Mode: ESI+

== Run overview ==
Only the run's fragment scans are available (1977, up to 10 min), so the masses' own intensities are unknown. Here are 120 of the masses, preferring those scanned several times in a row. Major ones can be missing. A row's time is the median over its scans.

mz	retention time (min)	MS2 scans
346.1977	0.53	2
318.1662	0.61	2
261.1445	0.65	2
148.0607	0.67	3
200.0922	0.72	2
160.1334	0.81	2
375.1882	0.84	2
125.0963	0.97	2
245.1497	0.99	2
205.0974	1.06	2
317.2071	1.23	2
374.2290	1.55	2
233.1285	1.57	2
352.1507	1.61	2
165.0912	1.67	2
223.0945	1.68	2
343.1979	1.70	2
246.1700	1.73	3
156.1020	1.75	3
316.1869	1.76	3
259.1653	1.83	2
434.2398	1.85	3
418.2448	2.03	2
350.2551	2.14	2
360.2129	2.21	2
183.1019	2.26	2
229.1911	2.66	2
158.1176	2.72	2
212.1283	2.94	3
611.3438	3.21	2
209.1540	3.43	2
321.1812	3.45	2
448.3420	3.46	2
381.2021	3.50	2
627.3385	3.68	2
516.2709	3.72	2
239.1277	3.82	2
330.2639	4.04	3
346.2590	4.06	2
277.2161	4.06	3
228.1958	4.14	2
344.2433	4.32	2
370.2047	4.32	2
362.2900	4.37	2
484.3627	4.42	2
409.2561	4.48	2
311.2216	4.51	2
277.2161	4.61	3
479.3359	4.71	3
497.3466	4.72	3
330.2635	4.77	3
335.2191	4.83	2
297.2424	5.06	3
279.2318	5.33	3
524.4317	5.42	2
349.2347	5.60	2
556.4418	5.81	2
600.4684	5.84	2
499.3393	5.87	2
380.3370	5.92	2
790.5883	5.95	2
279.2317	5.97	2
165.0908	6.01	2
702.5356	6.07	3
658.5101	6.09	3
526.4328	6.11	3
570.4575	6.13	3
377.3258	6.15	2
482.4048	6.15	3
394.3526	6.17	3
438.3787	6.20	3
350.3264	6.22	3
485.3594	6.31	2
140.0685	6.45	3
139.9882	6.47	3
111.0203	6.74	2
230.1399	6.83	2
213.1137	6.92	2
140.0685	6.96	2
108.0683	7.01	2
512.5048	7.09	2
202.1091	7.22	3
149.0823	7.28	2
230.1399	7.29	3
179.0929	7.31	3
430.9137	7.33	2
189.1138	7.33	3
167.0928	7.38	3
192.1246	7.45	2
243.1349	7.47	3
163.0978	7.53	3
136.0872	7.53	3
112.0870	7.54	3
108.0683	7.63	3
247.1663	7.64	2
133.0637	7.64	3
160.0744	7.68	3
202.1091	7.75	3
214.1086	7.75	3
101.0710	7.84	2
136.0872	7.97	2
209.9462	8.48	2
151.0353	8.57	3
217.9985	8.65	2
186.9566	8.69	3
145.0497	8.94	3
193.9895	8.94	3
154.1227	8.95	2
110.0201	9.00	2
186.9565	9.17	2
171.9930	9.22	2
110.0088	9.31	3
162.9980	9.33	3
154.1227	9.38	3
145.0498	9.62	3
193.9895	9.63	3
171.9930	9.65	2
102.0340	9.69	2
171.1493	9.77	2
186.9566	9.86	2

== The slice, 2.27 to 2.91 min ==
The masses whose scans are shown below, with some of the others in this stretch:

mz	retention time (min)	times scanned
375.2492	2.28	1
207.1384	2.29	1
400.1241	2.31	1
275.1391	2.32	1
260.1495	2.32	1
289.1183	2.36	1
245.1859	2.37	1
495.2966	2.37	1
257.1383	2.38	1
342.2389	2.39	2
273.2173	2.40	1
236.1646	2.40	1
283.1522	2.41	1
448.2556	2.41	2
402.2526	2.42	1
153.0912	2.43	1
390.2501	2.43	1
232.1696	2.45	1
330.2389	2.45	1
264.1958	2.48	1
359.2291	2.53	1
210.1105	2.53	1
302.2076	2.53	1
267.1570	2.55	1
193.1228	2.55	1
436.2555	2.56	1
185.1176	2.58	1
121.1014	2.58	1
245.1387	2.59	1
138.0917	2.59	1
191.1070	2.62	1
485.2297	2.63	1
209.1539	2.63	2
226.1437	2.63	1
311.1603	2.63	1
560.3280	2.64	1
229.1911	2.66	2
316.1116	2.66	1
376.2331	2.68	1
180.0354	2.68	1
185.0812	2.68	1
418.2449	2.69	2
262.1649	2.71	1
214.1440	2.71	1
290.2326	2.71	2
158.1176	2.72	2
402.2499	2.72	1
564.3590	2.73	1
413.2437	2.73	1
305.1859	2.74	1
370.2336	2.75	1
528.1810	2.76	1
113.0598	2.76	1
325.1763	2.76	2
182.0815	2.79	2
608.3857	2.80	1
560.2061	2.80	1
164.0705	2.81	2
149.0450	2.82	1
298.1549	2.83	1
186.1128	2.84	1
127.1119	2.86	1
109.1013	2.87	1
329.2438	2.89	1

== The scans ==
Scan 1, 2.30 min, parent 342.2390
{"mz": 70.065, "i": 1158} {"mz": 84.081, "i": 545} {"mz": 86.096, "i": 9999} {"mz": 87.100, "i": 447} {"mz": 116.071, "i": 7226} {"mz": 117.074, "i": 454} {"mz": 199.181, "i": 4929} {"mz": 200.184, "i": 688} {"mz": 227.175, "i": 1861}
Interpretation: Tentatively Ile-Ile-Pro, CCC(C)C(N)C(=O)NC(C(=O)N1CCCC1C(=O)O)C(C)CC or a related isomer (C17H31N3O4, [M+H]+). Estimated probability 0.52.
Peak formulas, by exact mass: m/z 227.175 C12H23N2O2+; m/z 199.181 C11H23N2O+; m/z 116.071 C5H10NO2+; m/z 86.096 C5H12N+; m/z 84.081 C5H10N+; m/z 70.065 C4H8N+
Ranked candidates for C17H31N3O4 [M+H]+: Ile-Ile-Pro, CCC(C)C(N)C(=O)NC(C(=O)N1CCCC1C(=O)O)C(C)CC: 0.25; Ile-Leu-Pro, CCC(C)C(N)C(=O)NC(CC(C)C)C(=O)N1CCCC1C(=O)O: 0.08; Leu-Ile-Pro, CCC(C)C(NC(=O)C(N)CC(C)C)C(=O)N1CCCC1C(=O)O: 0.05; Leu-Leu-Pro, CC(C)CC(N)C(=O)NC(CC(C)C)C(=O)N1CCCC1C(=O)O: 0.05; other: 0.57

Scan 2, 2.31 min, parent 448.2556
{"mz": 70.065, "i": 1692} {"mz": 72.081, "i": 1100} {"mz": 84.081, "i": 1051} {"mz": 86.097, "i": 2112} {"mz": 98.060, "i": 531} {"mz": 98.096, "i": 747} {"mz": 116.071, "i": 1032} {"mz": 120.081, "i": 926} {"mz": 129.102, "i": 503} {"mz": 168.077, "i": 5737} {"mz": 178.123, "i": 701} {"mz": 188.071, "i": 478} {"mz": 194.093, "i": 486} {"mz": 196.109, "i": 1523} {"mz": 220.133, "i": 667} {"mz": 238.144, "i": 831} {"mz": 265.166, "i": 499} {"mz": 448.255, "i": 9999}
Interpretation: C22H34N5O5+; most likely C22H33N5O5 as [M+H]+. No structure assigned. Estimated probability 0.74.
Peak formulas, by exact mass: m/z 448.255 precursor; m/z 265.166 C13H21N4O2+; m/z 238.144 C13H20NO3+; m/z 220.133 C13H18NO2+; m/z 196.109 C9H14N3O2+; m/z 194.093 C9H12N3O2+; m/z 188.071 C11H10NO2+; m/z 178.123 C11H16NO+; m/z 168.077 C7H10N3O2+; m/z 129.102 C6H13N2O+; m/z 120.081 C8H10N+; m/z 116.071 C5H10NO2+; m/z 98.096 C6H12N+; m/z 98.060 C5H8NO+; m/z 86.097 C5H12N+; m/z 84.081 C5H10N+; m/z 72.081 C4H10N+; m/z 70.065 C4H8N+
Ranked candidates for C22H33N5O5 [M+H]+: COc1nc(N2CCN(CCCCN3C(=O)CC4(CCCC4)C(O)C3=O)CC2)ncc1O: 0.28; COc1nc(N2CCN(CCCCN3C(=O)CC4(CCC(O)C4)CC3=O)CC2)ncc1O (in silico): 0.06; other: 0.66

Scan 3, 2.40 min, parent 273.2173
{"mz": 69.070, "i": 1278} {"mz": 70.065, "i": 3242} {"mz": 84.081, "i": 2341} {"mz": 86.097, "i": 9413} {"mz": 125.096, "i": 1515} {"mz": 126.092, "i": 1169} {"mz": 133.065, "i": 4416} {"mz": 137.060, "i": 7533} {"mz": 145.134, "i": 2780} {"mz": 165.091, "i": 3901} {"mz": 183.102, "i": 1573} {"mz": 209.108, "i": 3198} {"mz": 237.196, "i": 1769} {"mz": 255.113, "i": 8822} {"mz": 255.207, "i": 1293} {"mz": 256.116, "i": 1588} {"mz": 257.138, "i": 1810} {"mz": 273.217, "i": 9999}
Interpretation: C14H29N2O3+; most likely C14H28N2O3 as [M+H]+. No structure assigned. Estimated probability 0.90. Class: Fatty Acyls. A better scan would help confirm this.
Peak formulas, by exact mass: m/z 273.217 precursor; m/z 255.207 C14H27N2O2+; m/z 237.196 C14H25N2O+; m/z 145.134 C7H17N2O+; m/z 137.060 C8H9O2+; m/z 133.065 C9H9O+; m/z 126.092 C7H12NO+; m/z 125.096 C8H13O+; m/z 86.097 C5H12N+; m/z 84.081 C5H10N+; m/z 70.065 C4H8N+; m/z 69.070 C5H9+
Ranked candidates for C14H28N2O3 [M+H]+: NCCCCCNC(=O)CCCCCCCC(=O)O (in silico): 0.18; other: 0.82

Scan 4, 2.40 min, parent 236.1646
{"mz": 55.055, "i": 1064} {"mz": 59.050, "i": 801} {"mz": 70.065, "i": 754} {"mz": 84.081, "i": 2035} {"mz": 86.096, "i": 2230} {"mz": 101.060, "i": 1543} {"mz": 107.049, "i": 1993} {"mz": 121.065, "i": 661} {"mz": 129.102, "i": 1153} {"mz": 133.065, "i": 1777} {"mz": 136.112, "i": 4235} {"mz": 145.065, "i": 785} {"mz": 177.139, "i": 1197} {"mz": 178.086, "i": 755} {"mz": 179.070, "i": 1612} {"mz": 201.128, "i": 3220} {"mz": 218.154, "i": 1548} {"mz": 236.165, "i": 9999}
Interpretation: Tentatively 4-[2-amino-1-(1-hydroxycyclohexyl)ethyl]phenol, NCC(c1ccc(O)cc1)C1(O)CCCCC1 (C14H21NO2, [M+H]+). Estimated probability 0.54.
Peak formulas, by exact mass: m/z 236.165 precursor; m/z 218.154 C14H20NO+; m/z 201.128 C14H17O+; m/z 178.086 C10H12NO2+; m/z 136.112 C9H14N+; m/z 133.065 C9H9O+; m/z 121.065 C8H9O+; m/z 107.049 C7H7O+; m/z 101.060 C5H9O2+; m/z 86.096 C5H12N+; m/z 84.081 C5H10N+; m/z 70.065 C4H8N+; m/z 59.050 C3H7O+; m/z 55.055 C4H7+
Ranked candidates for C14H21NO2 [M+H]+: 4-[2-amino-1-(1-hydroxycyclohexyl)ethyl]phenol, NCC(c1ccc(O)cc1)C1(O)CCCCC1: 0.54; 5-hydroxy-N-(4-propylphenyl)pentanamide, CCCc1ccc(NC(=O)CCCCO)cc1: 0.33; 5-hydroxy-N-(4-propan-2-ylphenyl)pentanamide, CC(C)c1ccc(NC(=O)CCCCO)cc1: 0.04; other: 0.09

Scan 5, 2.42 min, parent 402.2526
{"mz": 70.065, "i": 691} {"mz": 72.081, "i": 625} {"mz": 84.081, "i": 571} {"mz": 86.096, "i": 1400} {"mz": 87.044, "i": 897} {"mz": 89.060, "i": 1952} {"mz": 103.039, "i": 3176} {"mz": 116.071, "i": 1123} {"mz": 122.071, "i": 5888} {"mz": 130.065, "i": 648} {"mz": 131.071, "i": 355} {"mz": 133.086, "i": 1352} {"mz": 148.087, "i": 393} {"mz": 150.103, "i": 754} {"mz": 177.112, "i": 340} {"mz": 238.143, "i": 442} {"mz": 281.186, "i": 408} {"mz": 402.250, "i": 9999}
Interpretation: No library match. No formula scored well. Low-mass fragments fit 150.103 C8H12N3+, 148.087 C8H10N3+, 133.086 C6H13O3+, 131.071 C6H11O3+, 130.065 C9H8N+, 122.071 C6H8N3+, 116.071 C5H10NO2+, 103.039 C4H7O3+, 89.060 C4H9O2+, 87.044 C4H7O2+, 86.096 C5H12N+, 84.081 C5H10N+, 72.081 C4H10N+, 70.065 C4H8N+.

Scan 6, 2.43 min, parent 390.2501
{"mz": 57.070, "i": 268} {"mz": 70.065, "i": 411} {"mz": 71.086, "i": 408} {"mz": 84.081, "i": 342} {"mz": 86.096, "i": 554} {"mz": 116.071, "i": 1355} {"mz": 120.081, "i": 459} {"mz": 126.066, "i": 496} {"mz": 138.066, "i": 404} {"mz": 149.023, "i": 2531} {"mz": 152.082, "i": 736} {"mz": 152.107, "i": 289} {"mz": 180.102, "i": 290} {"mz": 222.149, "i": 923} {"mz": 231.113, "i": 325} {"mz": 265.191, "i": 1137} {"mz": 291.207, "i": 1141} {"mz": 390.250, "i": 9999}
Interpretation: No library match. Candidate ion formulas, none certain: C20H32N5O3+ 0.54. Top candidate: [M+H]+ of C20H31N5O3. Assuming C20H32N5O3+: peaks explained: 291.207 C17H27N2O2+, 265.191 C15H25N2O2+, 231.113 C13H15N2O2+, 222.149 C13H20NO2+, 180.102 C10H14NO2+, 152.107 C9H14NO+, 152.082 C7H10N3O+, 149.023 C8H5O3+, 138.066 C6H8N3O+, 126.066 C5H8N3O+, 120.081 C8H10N+, 116.071 C5H10NO2+, 86.096 C5H12N+, 84.081 C5H10N+, 71.086 C5H11+, 70.065 C4H8N+, 57.070 C4H9+.

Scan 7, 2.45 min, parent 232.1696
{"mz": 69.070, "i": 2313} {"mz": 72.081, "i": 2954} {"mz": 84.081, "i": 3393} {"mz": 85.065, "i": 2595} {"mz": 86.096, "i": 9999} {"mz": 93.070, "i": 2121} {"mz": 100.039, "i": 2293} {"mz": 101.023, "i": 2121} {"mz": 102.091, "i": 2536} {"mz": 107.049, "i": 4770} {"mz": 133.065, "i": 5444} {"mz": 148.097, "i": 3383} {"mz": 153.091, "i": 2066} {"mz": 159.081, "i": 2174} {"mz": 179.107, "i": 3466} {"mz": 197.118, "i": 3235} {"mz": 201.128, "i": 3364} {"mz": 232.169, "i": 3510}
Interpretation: Tentative composition C15H22NO+. Estimated probability 0.84.
Peak formulas, by exact mass: m/z 232.169 precursor; m/z 201.128 C14H17O+; m/z 159.081 C11H11O+; m/z 133.065 C9H9O+; m/z 107.049 C7H7O+; m/z 102.091 C5H12NO+; m/z 93.070 C7H9+; m/z 86.096 C5H12N+; m/z 85.065 C5H9O+; m/z 84.081 C5H10N+; m/z 72.081 C4H10N+; m/z 69.070 C5H9+
Ranked candidates: Ciramadol, CN(C)C(c1cccc(O)c1)C1CCCCC1O as [M+H-H2O]+: 0.09; 4,10b-dimethyl-1,2,3,4a,5,6-hexahydrobenzo[f]quinolin-9-ol, CN1CCCC2(C)c3cc(O)ccc3CCC12 as [M+H]+: 0.07; Eptazocine, CN1CCC2(C)CC(Cc3ccc(O)cc32)C1 as [M+H]+: 0.06; other: 0.78

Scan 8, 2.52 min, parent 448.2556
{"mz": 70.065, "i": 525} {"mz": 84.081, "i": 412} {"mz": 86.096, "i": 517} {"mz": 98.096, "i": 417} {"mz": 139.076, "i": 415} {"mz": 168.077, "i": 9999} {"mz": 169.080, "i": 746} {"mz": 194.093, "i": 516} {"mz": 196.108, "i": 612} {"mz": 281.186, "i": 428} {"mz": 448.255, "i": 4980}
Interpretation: Tentatively COc1nc(N2CCN(CCCCN3C(=O)CC4(CCCC4)C(O)C3=O)CC2)ncc1O or a related isomer (C22H33N5O5, [M+H]+). Estimated probability 0.50.
Peak formulas, by exact mass: m/z 448.255 precursor; m/z 281.186 C15H25N2O3+; m/z 196.108 C9H14N3O2+; m/z 194.093 C9H12N3O2+; m/z 168.077 C7H10N3O2+; m/z 139.076 C8H11O2+; m/z 98.096 C6H12N+; m/z 86.096 C5H12N+; m/z 84.081 C5H10N+; m/z 70.065 C4H8N+
Ranked candidates for C22H33N5O5 [M+H]+: COc1nc(N2CCN(CCCCN3C(=O)CC4(CCCC4)C(O)C3=O)CC2)ncc1O: 0.28; COc1nc(N2CCN(CCCCN3C(=O)CC4(CCC(O)C4)CC3=O)CC2)ncc1O (in silico): 0.06; other: 0.66

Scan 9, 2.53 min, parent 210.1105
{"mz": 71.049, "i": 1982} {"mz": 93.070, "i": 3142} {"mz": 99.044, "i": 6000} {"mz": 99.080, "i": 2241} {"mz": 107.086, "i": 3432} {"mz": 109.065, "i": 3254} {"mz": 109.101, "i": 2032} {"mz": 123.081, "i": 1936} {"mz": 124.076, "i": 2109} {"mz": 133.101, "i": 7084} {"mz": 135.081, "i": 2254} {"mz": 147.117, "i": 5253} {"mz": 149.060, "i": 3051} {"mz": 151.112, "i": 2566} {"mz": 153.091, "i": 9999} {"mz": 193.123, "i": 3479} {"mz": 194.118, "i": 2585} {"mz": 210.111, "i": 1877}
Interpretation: Tentative composition C9H17NNaO3+. This ion alone may not settle the call. Estimated probability 0.89.
Peak formulas, by exact mass: m/z 210.111 precursor; m/z 153.091 C9H13O2+; m/z 135.081 C9H11O+; m/z 124.076 C7H10NO+; m/z 123.081 C8H11O+; m/z 109.101 C8H13+; m/z 109.065 C7H9O+; m/z 107.086 C8H11+; m/z 99.080 C6H11O+; m/z 99.044 C5H7O2+; m/z 93.070 C7H9+; m/z 71.049 C4H7O+

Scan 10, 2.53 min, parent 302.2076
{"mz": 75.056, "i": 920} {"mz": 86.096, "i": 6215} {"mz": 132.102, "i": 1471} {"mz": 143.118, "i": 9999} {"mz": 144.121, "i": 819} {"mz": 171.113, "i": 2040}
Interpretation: C14H28N3O4+; most likely C14H27N3O4 as [M+H]+. No structure assigned. Estimated probability 0.99.
Peak formulas, by exact mass: m/z 171.113 C8H15N2O2+; m/z 143.118 C7H15N2O+; m/z 132.102 C6H14NO2+; m/z 86.096 C5H12N+; m/z 75.056 C2H7N2O+
Ranked candidates for C14H27N3O4 [M+H]+: Gly-Ile-Ile, CCC(C)C(NC(=O)C(NC(=O)CN)C(C)CC)C(=O)O: 0.17; Gly-Leu-Ile, CCC(C)C(NC(=O)C(CC(C)C)NC(=O)CN)C(=O)O: 0.05; Gly-Ile-Leu, CCC(C)C(NC(=O)CN)C(=O)NC(CC(C)C)C(=O)O: 0.04; other: 0.74

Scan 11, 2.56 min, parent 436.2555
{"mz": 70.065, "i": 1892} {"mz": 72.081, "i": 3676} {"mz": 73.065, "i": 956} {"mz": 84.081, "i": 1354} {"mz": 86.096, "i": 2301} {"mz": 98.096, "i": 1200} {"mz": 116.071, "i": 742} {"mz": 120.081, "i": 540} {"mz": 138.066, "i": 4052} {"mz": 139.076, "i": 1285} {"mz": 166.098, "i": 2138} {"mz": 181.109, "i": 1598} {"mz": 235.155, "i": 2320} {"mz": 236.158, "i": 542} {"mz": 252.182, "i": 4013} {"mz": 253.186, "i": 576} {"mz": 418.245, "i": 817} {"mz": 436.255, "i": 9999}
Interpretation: The ion is C21H34N5O5+. This ion alone may not settle the call. Estimated probability 0.92.
Peak formulas, by exact mass: m/z 436.255 precursor; m/z 418.245 C21H32N5O4+; m/z 252.182 C12H22N5O+; m/z 235.155 C12H19N4O+; m/z 181.109 C8H13N4O+; m/z 166.098 C8H12N3O+; m/z 139.076 C8H11O2+; m/z 138.066 C6H8N3O+; m/z 120.081 C8H10N+; m/z 116.071 C5H10NO2+; m/z 98.096 C6H12N+; m/z 86.096 C5H12N+; m/z 84.081 C5H10N+; m/z 73.065 C4H9O+; m/z 72.081 C4H10N+; m/z 70.065 C4H8N+

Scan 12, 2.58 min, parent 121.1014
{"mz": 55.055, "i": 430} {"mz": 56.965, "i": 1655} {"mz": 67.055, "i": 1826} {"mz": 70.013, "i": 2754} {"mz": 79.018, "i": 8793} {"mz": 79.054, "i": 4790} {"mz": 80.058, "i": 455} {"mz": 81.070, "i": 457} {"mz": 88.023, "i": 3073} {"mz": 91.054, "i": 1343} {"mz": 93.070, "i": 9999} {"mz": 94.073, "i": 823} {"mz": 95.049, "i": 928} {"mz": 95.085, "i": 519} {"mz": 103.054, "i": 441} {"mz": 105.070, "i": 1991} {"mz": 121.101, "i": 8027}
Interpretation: The ion is C9H13+. Estimated probability 0.93.
Peak formulas, by exact mass: m/z 121.101 precursor; m/z 105.070 C8H9+; m/z 95.085 C7H11+; m/z 93.070 C7H9+; m/z 91.054 C7H7+; m/z 81.070 C6H9+; m/z 79.054 C6H7+; m/z 67.055 C5H7+; m/z 55.055 C4H7+
Ranked candidates for C9H14O [M+H-H2O]+: cyclonona-2,6-dien-1-ol, OC1C=CCCC=CCC1: 0.06; 2-methylocta-3,5,7-trien-2-ol, C=CC=CC=CC(C)(C)O: 0.05; other: 0.89

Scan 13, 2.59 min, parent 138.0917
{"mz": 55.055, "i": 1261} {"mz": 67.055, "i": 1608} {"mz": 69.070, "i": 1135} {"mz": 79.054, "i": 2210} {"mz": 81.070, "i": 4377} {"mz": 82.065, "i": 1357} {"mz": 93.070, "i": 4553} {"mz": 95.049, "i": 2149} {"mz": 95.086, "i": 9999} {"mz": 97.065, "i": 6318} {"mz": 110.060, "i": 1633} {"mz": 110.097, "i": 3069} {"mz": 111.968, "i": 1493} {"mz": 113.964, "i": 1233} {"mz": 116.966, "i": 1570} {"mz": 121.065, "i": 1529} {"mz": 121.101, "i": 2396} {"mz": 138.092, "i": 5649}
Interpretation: Tentative composition C8H12NO+. Estimated probability 0.82.
Peak formulas, by exact mass: m/z 138.092 precursor; m/z 121.065 C8H9O+; m/z 110.097 C7H12N+; m/z 110.060 C6H8NO+; m/z 97.065 C6H9O+; m/z 95.086 C7H11+; m/z 95.049 C6H7O+; m/z 93.070 C7H9+; m/z 82.065 C5H8N+; m/z 81.070 C6H9+; m/z 79.054 C6H7+; m/z 69.070 C5H9+; m/z 67.055 C5H7+; m/z 55.055 C4H7+

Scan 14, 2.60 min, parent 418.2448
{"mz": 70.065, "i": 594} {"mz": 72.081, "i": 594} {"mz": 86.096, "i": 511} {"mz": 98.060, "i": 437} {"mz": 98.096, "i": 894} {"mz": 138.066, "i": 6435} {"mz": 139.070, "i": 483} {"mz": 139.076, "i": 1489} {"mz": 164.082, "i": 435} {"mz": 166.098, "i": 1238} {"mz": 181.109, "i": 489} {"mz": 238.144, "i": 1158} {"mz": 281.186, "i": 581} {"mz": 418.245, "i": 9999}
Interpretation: C21H32N5O4+; most likely C21H31N5O4 as [M+H]+. No structure assigned. Estimated probability 0.98. Class: Diazinanes.
Peak formulas, by exact mass: m/z 418.245 precursor; m/z 281.186 C15H25N2O3+; m/z 238.144 C13H20NO3+; m/z 181.109 C8H13N4O+; m/z 166.098 C8H12N3O+; m/z 164.082 C8H10N3O+; m/z 139.076 C8H11O2+; m/z 138.066 C6H8N3O+; m/z 98.096 C6H12N+; m/z 98.060 C5H8NO+; m/z 86.096 C5H12N+; m/z 72.081 C4H10N+; m/z 70.065 C4H8N+
Ranked candidates for C21H31N5O4 [M+H]+: O=C1CC2(CCCC2)C(O)C(=O)N1CCCCN1CCN(c2ncc(O)cn2)CC1: 0.39; O=C1CC2(CCCC2)C(C(=O)NCCCCN2CCN(c3ncc(O)cn3)CC2)O1 (in silico): 0.07; other: 0.54

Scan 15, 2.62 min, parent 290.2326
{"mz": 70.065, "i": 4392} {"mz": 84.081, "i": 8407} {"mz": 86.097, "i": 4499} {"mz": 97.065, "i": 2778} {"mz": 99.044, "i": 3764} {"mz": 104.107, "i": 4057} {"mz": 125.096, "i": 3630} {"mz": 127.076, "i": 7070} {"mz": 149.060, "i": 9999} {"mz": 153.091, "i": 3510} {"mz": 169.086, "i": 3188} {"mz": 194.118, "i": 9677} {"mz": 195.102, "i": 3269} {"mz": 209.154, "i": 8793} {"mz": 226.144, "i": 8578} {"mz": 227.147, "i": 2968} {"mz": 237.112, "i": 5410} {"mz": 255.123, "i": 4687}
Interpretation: Tentative composition C15H32NO4+. Estimated probability 0.65.
Peak formulas, by exact mass: m/z 209.154 C13H21O2+; m/z 153.091 C9H13O2+; m/z 127.076 C7H11O2+; m/z 125.096 C8H13O+; m/z 104.107 C5H14NO+; m/z 99.044 C5H7O2+; m/z 97.065 C6H9O+; m/z 86.097 C5H12N+; m/z 84.081 C5H10N+; m/z 70.065 C4H8N+

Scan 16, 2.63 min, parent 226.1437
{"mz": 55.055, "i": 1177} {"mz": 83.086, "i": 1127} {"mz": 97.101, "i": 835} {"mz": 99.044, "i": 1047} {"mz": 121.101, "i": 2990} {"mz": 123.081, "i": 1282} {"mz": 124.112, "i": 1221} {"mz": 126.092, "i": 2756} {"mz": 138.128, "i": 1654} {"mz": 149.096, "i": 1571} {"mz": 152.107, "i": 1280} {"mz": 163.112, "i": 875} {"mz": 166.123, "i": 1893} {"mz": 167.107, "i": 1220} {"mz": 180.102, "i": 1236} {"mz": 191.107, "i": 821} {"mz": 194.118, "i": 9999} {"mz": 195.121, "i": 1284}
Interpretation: The ion is C12H20NO3+. Estimated probability 0.99.
Peak formulas, by exact mass: m/z 194.118 C11H16NO2+; m/z 191.107 C12H15O2+; m/z 180.102 C10H14NO2+; m/z 167.107 C10H15O2+; m/z 166.123 C10H16NO+; m/z 163.112 C11H15O+; m/z 152.107 C9H14NO+; m/z 149.096 C10H13O+; m/z 138.128 C9H16N+; m/z 126.092 C7H12NO+; m/z 124.112 C8H14N+; m/z 123.081 C8H11O+; m/z 121.101 C9H13+; m/z 99.044 C5H7O2+; m/z 97.101 C7H13+; m/z 83.086 C6H11+; m/z 55.055 C4H7+

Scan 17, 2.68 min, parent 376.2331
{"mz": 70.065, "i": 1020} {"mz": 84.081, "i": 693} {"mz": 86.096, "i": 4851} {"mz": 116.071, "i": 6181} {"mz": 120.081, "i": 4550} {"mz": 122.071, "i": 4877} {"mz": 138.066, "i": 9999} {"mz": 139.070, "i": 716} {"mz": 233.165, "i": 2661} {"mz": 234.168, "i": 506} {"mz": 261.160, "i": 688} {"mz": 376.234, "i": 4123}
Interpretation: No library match. No formula scored well. Low-mass fragments fit 138.066 C6H8N3O+, 122.071 C6H8N3+, 120.081 C8H10N+, 116.071 C5H10NO2+, 86.096 C5H12N+, 84.081 C5H10N+, 70.065 C4H8N+.

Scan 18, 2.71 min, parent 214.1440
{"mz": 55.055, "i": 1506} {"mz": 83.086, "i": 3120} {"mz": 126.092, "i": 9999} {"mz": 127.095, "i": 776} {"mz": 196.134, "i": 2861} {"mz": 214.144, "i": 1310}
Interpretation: The ion is C11H20NO3+. Estimated probability 1.00.
Peak formulas, by exact mass: m/z 214.144 precursor; m/z 196.134 C11H18NO2+; m/z 126.092 C7H12NO+; m/z 83.086 C6H11+; m/z 55.055 C4H7+

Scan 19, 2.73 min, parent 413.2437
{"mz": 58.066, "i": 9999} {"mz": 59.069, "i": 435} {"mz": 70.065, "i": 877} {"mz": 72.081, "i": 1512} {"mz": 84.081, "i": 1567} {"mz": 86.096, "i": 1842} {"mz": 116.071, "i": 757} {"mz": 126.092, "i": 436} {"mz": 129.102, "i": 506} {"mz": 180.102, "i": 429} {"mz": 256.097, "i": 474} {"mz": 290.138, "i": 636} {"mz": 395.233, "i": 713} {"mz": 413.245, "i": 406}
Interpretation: C24H33N2O4+; most likely C24H32N2O4 as [M+H]+. No structure assigned. Estimated probability 0.71.
Peak formulas, by exact mass: m/z 413.245 precursor; m/z 395.233 C24H31N2O3+; m/z 290.138 C16H20NO4+; m/z 256.097 C15H14NO3+; m/z 180.102 C10H14NO2+; m/z 129.102 C6H13N2O+; m/z 126.092 C7H12NO+; m/z 116.071 C5H10NO2+; m/z 86.096 C5H12N+; m/z 84.081 C5H10N+; m/z 72.081 C4H10N+; m/z 70.065 C4H8N+; m/z 58.066 C3H8N+

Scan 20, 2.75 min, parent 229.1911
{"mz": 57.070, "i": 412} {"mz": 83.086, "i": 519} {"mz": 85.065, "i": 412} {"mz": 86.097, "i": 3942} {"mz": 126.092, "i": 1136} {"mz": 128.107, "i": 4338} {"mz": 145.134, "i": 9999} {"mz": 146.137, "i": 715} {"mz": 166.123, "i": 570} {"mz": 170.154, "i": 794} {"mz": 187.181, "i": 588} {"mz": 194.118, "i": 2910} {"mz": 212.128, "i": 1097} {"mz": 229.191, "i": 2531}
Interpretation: C12H25N2O2+; most likely C12H24N2O2 as [M+H]+. No structure assigned. Estimated probability 0.99. Class: Carboximidic acids and derivatives.
Peak formulas, by exact mass: m/z 229.191 precursor; m/z 187.181 C10H23N2O+; m/z 170.154 C10H20NO+; m/z 166.123 C10H16NO+; m/z 145.134 C7H17N2O+; m/z 128.107 C7H14NO+; m/z 126.092 C7H12NO+; m/z 86.097 C5H12N+; m/z 85.065 C5H9O+; m/z 83.086 C6H11+; m/z 57.070 C4H9+
Ranked candidates for C12H24N2O2 [M+H]+: CCCCC(=O)NCCCCCNC(C)=O (in silico): 0.07; CC(=O)NCCCCCNC(=O)CC(C)C (in silico): 0.05; other: 0.88

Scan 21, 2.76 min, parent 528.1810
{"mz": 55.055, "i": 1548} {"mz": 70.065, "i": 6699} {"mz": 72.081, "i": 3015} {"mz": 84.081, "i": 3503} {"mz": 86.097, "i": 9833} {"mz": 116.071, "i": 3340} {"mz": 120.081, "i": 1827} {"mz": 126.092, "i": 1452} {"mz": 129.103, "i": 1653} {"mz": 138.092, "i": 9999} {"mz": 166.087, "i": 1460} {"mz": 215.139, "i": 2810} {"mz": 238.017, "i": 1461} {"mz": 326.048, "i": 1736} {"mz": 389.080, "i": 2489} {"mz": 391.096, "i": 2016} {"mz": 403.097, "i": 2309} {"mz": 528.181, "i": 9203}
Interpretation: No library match. Candidate ion formulas, none certain: C26H30N3O7S+ 0.14. Low-mass fragments fit 166.087 C9H12NO2+, 138.092 C8H12NO+, 129.103 C6H13N2O+, 126.092 C7H12NO+, 120.081 C8H10N+, 116.071 C5H10NO2+, 86.097 C5H12N+, 84.081 C5H10N+, 72.081 C4H10N+, 70.065 C4H8N+, 55.055 C4H7+.

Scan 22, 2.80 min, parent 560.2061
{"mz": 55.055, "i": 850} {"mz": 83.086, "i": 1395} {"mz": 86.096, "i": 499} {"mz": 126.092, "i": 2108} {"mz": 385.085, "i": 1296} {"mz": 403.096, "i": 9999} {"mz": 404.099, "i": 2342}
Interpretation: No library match. Candidate ion formulas, none certain: C21H35N3NaO13+ 0.14. Low-mass fragments fit 126.092 C7H12NO+, 83.086 C6H11+, 55.055 C4H7+.

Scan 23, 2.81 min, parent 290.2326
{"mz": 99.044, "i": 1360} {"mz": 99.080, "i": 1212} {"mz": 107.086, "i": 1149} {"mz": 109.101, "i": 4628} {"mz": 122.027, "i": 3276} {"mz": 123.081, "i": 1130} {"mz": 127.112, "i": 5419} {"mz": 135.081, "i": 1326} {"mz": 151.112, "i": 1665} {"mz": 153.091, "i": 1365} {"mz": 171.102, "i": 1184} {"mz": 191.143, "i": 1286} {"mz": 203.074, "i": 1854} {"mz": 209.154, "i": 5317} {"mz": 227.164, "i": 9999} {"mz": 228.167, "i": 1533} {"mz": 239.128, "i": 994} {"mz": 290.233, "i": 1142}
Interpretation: C15H32NO4+; most likely C15H28O4 as [M+NH4]+. No structure assigned. Estimated probability 0.83.
Peak formulas, by exact mass: m/z 290.233 precursor; m/z 227.164 C13H23O3+; m/z 209.154 C13H21O2+; m/z 191.143 C13H19O+; m/z 153.091 C9H13O2+; m/z 151.112 C10H15O+; m/z 135.081 C9H11O+; m/z 127.112 C8H15O+; m/z 123.081 C8H11O+; m/z 109.101 C8H13+; m/z 107.086 C8H11+; m/z 99.080 C6H11O+; m/z 99.044 C5H7O2+

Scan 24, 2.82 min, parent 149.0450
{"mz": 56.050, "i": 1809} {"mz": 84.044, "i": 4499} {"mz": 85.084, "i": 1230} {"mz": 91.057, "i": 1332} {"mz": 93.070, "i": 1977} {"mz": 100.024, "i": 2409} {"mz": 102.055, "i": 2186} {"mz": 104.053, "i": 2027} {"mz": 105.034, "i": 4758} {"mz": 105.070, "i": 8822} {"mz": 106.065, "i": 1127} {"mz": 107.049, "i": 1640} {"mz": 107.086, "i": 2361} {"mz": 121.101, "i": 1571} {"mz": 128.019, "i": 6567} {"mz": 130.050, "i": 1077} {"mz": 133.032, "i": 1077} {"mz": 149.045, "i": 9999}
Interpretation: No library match. No formula scored well. Low-mass fragments fit 84.044 C4H6NO+, 56.050 C3H6N+.

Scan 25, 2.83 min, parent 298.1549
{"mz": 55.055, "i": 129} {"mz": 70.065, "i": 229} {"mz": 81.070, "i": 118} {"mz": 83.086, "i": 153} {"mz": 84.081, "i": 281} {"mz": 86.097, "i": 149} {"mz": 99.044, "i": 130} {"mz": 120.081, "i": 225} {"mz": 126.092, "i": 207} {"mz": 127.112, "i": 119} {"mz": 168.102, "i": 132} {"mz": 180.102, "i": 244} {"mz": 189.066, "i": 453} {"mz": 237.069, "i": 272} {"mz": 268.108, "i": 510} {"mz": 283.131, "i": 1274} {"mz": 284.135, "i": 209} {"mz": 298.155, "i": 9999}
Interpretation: Tentative composition C17H20N3O2+. Estimated probability 0.59.
Peak formulas, by exact mass: m/z 298.155 precursor; m/z 283.131 C16H17N3O2+•; m/z 268.108 C15H14N3O2+; m/z 189.066 C10H9N2O2+; m/z 180.102 C10H14NO2+; m/z 168.102 C9H14NO2+; m/z 127.112 C8H15O+; m/z 126.092 C7H12NO+; m/z 120.081 C8H10N+; m/z 99.044 C5H7O2+; m/z 86.097 C5H12N+; m/z 84.081 C5H10N+; m/z 83.086 C6H11+; m/z 81.070 C6H9+; m/z 70.065 C4H8N+; m/z 55.055 C4H7+

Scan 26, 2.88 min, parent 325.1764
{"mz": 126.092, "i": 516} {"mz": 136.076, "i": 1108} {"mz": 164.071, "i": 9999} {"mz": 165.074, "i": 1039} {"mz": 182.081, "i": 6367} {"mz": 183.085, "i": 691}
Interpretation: Tentative composition C16H25N2O5+. The call may need more than this one scan. Estimated probability 0.58.
Peak formulas, by exact mass: m/z 182.081 C9H12NO3+; m/z 164.071 C9H10NO2+; m/z 136.076 C8H10NO+; m/z 126.092 C7H12NO+

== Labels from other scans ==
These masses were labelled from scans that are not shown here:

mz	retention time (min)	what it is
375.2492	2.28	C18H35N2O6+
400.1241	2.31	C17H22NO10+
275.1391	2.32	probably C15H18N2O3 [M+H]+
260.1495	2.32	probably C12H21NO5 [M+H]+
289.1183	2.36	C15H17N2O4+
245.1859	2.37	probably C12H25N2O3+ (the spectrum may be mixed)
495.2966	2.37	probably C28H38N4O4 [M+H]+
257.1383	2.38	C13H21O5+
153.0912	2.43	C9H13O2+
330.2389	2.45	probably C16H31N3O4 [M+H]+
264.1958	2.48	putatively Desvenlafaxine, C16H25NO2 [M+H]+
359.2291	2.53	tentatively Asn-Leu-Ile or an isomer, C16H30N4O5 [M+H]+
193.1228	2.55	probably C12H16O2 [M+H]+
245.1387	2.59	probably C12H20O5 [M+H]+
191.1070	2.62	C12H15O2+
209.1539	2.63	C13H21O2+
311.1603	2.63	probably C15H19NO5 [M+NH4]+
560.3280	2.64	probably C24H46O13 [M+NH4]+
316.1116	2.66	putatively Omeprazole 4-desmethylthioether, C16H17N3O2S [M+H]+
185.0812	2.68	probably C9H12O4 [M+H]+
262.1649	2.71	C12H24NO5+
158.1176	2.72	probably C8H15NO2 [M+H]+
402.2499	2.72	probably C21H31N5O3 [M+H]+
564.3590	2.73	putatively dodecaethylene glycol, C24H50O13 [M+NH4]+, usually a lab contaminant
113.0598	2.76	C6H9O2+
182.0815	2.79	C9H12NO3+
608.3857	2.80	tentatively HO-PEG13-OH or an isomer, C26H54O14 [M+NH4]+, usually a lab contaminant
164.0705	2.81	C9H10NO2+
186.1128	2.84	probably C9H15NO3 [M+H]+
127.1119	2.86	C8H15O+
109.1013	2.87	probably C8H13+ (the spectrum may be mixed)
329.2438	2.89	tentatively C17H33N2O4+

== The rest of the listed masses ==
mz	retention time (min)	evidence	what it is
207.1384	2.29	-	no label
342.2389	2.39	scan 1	tentatively Ile-Ile-Pro or an isomer, C17H31N3O4 [M+H]+
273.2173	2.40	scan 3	probably C14H28N2O3 [M+H]+
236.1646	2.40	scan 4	tentatively 4-[2-amino-1-(1-hydroxycyclohexyl)ethyl]phenol, C14H21NO2 [M+H]+
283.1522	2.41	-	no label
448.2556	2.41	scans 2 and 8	tentatively COc1nc(N2CCN(CCCCN3C(=O)CC4(CCCC4)C(O)C3=O)CC2)ncc1O or an isomer, C22H33N5O5 [M+H]+
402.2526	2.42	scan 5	no label
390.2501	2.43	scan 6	no label
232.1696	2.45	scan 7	tentatively C15H22NO+
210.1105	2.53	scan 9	tentatively C9H17NNaO3+
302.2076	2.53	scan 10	probably C14H27N3O4 [M+H]+
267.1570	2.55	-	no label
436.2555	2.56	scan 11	probably C21H34N5O5+
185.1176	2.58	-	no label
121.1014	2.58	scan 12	C9H13+
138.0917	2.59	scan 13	tentatively C8H12NO+
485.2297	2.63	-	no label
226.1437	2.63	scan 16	C12H20NO3+
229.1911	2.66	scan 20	probably C12H24N2O2 [M+H]+
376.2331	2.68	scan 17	no label
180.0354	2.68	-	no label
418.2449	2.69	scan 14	probably C21H31N5O4 [M+H]+
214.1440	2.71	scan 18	C11H20NO3+
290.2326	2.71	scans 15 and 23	probably C15H28O4 [M+NH4]+
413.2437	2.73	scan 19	probably C24H32N2O4 [M+H]+
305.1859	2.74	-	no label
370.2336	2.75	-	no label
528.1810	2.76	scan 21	no label
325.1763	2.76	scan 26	tentatively C16H25N2O5+
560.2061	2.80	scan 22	no label
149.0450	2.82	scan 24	no label
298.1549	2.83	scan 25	tentatively C17H20N3O2+